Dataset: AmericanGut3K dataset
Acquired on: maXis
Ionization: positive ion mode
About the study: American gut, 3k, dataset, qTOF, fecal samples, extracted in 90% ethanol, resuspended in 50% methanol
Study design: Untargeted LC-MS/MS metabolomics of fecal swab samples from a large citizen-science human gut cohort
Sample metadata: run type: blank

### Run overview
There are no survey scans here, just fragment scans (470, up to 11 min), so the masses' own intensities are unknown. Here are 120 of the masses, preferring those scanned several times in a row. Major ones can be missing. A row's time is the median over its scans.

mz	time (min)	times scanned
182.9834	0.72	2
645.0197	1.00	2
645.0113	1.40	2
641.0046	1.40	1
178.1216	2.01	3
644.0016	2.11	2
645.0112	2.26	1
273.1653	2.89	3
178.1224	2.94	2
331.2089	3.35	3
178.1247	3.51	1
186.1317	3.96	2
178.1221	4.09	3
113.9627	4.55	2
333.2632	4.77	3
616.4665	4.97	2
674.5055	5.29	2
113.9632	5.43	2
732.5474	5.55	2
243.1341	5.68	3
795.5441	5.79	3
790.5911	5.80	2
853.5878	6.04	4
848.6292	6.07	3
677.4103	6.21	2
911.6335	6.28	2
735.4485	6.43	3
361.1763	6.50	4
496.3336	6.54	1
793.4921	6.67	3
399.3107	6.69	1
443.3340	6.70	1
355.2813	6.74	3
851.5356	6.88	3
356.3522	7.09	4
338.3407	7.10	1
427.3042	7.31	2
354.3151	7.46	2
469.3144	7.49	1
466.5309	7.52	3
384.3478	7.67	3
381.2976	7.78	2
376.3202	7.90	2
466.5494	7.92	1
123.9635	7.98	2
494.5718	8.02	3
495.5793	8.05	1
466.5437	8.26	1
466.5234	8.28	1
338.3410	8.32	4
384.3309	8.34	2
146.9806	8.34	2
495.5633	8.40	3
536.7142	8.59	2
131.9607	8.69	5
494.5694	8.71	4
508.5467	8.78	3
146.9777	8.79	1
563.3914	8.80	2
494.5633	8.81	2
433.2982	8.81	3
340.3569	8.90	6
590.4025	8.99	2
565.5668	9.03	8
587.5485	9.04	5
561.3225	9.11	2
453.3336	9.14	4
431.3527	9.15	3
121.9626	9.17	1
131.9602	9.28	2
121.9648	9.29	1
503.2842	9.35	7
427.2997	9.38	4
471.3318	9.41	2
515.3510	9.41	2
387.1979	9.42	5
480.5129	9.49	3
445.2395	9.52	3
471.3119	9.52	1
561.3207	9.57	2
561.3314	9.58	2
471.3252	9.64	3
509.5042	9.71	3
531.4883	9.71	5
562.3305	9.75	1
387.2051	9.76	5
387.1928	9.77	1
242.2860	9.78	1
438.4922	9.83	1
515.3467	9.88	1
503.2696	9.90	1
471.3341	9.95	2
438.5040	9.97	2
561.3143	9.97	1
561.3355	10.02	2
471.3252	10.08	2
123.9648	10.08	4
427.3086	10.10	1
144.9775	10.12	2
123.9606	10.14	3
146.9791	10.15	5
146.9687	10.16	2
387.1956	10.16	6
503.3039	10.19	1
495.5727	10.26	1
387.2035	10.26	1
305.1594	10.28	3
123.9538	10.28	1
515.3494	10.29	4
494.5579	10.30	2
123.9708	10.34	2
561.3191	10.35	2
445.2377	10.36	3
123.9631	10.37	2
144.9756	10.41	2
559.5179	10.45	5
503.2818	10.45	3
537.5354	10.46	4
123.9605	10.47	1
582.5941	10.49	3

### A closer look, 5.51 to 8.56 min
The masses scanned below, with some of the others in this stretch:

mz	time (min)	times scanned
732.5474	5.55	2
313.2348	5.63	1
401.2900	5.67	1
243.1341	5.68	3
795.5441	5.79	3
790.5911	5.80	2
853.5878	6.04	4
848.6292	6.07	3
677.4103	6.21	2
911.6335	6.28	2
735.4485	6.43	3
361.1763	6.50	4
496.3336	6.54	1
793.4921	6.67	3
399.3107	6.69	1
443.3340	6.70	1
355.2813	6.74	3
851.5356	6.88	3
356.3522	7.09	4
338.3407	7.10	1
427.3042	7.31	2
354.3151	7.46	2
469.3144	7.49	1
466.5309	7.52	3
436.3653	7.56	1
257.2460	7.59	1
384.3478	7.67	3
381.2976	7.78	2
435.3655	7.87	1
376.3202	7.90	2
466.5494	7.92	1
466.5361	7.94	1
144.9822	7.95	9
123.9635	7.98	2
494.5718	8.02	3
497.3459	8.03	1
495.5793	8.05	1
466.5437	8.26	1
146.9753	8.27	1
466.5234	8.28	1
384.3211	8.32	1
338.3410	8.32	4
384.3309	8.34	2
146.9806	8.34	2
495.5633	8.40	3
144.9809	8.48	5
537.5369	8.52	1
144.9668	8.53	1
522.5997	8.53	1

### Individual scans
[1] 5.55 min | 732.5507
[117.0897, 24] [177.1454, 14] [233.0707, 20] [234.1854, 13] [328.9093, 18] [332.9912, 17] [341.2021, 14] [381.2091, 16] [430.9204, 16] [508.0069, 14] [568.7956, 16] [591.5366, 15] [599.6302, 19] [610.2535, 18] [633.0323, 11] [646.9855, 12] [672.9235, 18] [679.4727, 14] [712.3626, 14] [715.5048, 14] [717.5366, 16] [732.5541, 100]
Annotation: Lipid: PE 35:1 (C40H78NO8P, [M+H]+). Only the total of carbons and double bonds is known.
Peaks: 732.5541 C40H79NO8P+ precursor; 591.5366 C38H71O4+; 234.1854 C15H24NO+; 117.0897 C6H13O2+

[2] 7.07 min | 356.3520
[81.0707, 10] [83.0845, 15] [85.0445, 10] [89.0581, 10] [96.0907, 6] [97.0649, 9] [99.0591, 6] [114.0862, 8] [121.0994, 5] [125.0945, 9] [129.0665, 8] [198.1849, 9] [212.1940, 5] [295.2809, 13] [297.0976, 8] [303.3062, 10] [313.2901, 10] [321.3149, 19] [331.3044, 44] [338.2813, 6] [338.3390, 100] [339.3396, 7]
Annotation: Ion formula C22H46NO2+; adduct and structure open. (p = 0.98).
Peaks: 338.3390 C22H44NO+ (H2O lost); 321.3149 C22H41O+ (H2O + NH3 lost); 198.1849 C12H24NO+; 97.0649 C6H9O+; 83.0845 C6H11+; 81.0707 C6H9+
Structure candidates for C22H45NO2 [M+H]+, most likely first: N-butyl-12-hydroxyoctadecanamide, CCCCCCC(O)CCCCCCCCCCC(=O)NCCCC, p=0.10; 6-(hexadecylamino)hexanoic acid, CCCCCCCCCCCCCCCCNCCCCCC(=O)O, p=0.06; other, p=0.84

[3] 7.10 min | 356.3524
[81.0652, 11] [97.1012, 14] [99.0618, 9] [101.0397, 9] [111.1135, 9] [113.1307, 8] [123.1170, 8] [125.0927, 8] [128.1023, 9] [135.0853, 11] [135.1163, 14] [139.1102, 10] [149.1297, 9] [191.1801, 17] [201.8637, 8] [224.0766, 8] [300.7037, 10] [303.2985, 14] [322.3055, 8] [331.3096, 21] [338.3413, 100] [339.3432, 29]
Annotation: Ion C22H46NO2+, likely [M+H]+ of C22H45NO2; structure open. (p = 0.90).
Peaks: 338.3413 C22H44NO+ (H2O lost); 191.1801 C14H23+; 135.1163 C10H15+; 123.1170 C9H15+; 97.1012 C7H13+

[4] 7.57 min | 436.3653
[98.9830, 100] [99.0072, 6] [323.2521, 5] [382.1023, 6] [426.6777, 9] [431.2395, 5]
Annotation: Tentative composition C24H52O4P+. What was isolated is the M+1 isotope of that ion. (p = 0.55)

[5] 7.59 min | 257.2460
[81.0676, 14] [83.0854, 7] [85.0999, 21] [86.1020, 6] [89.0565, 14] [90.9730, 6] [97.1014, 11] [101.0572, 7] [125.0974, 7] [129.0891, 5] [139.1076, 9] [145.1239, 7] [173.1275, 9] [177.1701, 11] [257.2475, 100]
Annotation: Tentative composition C16H33O2+.

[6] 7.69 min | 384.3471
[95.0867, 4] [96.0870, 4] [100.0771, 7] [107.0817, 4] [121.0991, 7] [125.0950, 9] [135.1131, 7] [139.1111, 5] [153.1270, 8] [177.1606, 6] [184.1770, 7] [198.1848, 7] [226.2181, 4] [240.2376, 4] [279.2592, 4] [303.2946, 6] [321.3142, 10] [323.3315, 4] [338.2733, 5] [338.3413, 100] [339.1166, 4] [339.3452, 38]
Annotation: Ion C23H46NO3+, likely [M+H]+ of C23H45NO3; structure open. (p = 0.81).
Peaks: 338.3413 C22H44NO+ (CH2O2 lost); 321.3142 C22H41O+ (CH5NO2 lost); 198.1848 C12H24NO+; 153.1270 C10H17O+; 139.1111 C9H15O+; 125.0950 C8H13O+

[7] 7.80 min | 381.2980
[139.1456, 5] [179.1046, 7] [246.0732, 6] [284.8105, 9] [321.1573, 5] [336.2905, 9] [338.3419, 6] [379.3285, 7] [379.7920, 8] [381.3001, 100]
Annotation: Tentative composition C23H41O4+. A better scan would help confirm this.

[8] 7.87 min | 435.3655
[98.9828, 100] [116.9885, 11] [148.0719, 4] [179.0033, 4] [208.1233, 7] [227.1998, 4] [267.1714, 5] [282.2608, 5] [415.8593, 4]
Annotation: Tentative composition C24H51O6+. Possibly formed in the source. Some main peaks are unassigned, so the spectrum may be mixed.

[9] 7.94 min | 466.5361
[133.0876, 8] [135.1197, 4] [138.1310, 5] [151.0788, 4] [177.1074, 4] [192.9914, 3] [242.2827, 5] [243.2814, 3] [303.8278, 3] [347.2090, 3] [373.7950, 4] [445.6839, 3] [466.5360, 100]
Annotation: Tentative composition C32H68N+. A better scan would help confirm this.

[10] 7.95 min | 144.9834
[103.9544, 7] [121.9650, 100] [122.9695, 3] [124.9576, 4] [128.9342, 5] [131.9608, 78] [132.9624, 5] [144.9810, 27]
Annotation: Tentative composition C5H2N2NaS+. A better scan would help confirm this. Some main peaks are unassigned, so the spectrum may be mixed.

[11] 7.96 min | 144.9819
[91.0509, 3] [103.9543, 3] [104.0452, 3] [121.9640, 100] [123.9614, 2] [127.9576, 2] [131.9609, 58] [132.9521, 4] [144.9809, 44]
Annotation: Likely inorganic or metal-containing ion. (p = 0.80)

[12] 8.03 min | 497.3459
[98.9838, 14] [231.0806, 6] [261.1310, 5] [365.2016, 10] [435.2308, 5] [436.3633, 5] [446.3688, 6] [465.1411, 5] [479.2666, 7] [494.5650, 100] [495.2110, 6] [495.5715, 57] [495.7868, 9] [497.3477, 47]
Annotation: Tentative composition C28H49O7+. A better scan would help confirm this. Some main peaks are unassigned, so the spectrum may be mixed.

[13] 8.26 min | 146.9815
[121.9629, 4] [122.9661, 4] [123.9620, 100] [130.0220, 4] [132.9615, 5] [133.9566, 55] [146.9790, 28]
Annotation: Likely inorganic or metal-containing ion. (p = 0.80)

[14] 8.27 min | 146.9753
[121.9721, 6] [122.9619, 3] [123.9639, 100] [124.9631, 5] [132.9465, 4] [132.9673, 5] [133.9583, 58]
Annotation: Likely inorganic or metal-containing ion. (p = 0.80)

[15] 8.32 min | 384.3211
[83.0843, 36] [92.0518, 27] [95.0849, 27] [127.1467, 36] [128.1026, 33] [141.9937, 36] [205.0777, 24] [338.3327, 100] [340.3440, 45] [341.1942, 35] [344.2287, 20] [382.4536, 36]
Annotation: No formula scored well. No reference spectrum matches.

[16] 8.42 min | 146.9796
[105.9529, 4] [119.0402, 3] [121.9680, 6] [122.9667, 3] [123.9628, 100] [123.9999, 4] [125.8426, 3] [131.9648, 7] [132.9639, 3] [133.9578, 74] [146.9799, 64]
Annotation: Likely inorganic or metal-containing ion. (p = 0.80)

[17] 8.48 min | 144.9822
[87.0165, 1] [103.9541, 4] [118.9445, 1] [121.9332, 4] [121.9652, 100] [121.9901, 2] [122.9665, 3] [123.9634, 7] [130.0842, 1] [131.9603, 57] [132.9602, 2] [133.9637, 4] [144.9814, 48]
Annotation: Likely inorganic or metal-containing ion. (p = 0.80)

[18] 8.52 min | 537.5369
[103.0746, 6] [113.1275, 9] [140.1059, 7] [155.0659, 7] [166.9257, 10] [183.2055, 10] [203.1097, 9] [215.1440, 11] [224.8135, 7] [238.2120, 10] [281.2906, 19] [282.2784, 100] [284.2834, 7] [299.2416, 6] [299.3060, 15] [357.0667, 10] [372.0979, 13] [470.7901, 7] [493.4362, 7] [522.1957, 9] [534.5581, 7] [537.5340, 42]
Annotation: Tentative composition C34H69N2O2+. (p = 0.57).
Peaks: 537.5340 C34H69N2O2+ precursor; 299.3060 C18H39N2O+; 282.2784 C18H36NO+; 140.1059 C8H14NO+; 103.0746 C5H11O2+
Structure candidates for C34H68N2O2 [M+H]+, most likely first: N-[2-(hexadecanoylamino)ethyl]hexadecanamide, CCCCCCCCCCCCCCCC(=O)NCCNC(=O)CCCCCCCCCCCCCCC, p=0.31; other, p=0.69

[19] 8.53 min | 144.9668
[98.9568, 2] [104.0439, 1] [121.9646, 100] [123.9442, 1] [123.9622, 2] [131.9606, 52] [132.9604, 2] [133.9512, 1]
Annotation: Likely inorganic or metal-containing ion. (p = 0.80)

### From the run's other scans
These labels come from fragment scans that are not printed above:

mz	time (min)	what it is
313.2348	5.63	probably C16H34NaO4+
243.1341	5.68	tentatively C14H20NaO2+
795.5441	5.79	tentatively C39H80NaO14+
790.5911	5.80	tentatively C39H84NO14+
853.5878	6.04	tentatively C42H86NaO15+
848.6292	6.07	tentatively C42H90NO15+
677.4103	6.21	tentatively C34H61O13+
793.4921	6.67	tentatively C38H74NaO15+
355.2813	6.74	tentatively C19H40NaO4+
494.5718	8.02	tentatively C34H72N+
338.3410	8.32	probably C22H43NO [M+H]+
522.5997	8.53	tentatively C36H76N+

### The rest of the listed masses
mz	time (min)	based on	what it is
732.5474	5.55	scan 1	PE 35:1, C40H78NO8P [M+H]+
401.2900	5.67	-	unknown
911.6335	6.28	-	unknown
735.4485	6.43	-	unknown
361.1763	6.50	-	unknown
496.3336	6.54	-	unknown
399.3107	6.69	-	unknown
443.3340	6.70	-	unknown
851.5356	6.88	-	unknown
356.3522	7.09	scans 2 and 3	probably C22H45NO2 [M+H]+
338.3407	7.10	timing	probably [M+H-H2O]+ of the molecule that gives 356.3522 (C22H45NO2)
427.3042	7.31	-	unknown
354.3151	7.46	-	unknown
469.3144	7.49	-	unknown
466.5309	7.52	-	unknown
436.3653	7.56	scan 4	perhaps an isotope peak of C24H52O4P+
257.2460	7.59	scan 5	tentatively C16H33O2+
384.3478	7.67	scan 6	probably C23H45NO3 [M+H]+
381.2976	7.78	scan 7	tentatively C23H41O4+
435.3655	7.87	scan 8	tentatively C24H51O6+ (the spectrum may be mixed)
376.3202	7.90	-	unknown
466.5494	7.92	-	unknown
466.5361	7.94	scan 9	tentatively C32H68N+
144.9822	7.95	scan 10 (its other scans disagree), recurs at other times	tentatively C5H2N2NaS+ (the spectrum may be mixed) (perhaps background, or a peak's tail)
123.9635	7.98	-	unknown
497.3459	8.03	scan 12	tentatively C28H49O7+ (the spectrum may be mixed)
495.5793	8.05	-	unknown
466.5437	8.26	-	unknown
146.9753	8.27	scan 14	probably an inorganic or metal-containing ion
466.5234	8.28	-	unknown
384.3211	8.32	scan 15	unknown
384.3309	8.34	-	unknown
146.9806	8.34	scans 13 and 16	probably an inorganic or metal-containing ion
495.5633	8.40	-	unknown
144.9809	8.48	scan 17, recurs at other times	probably an inorganic or metal-containing ion (perhaps background, or a peak's tail)
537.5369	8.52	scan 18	tentatively C34H69N2O2+
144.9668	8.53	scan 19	probably an inorganic or metal-containing ion

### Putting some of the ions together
- At 7.09 min, 2 masses probably come from one molecule, C22H45NO2: 356.3522 [M+H]+ and 338.3407 [M+H-H2O]+.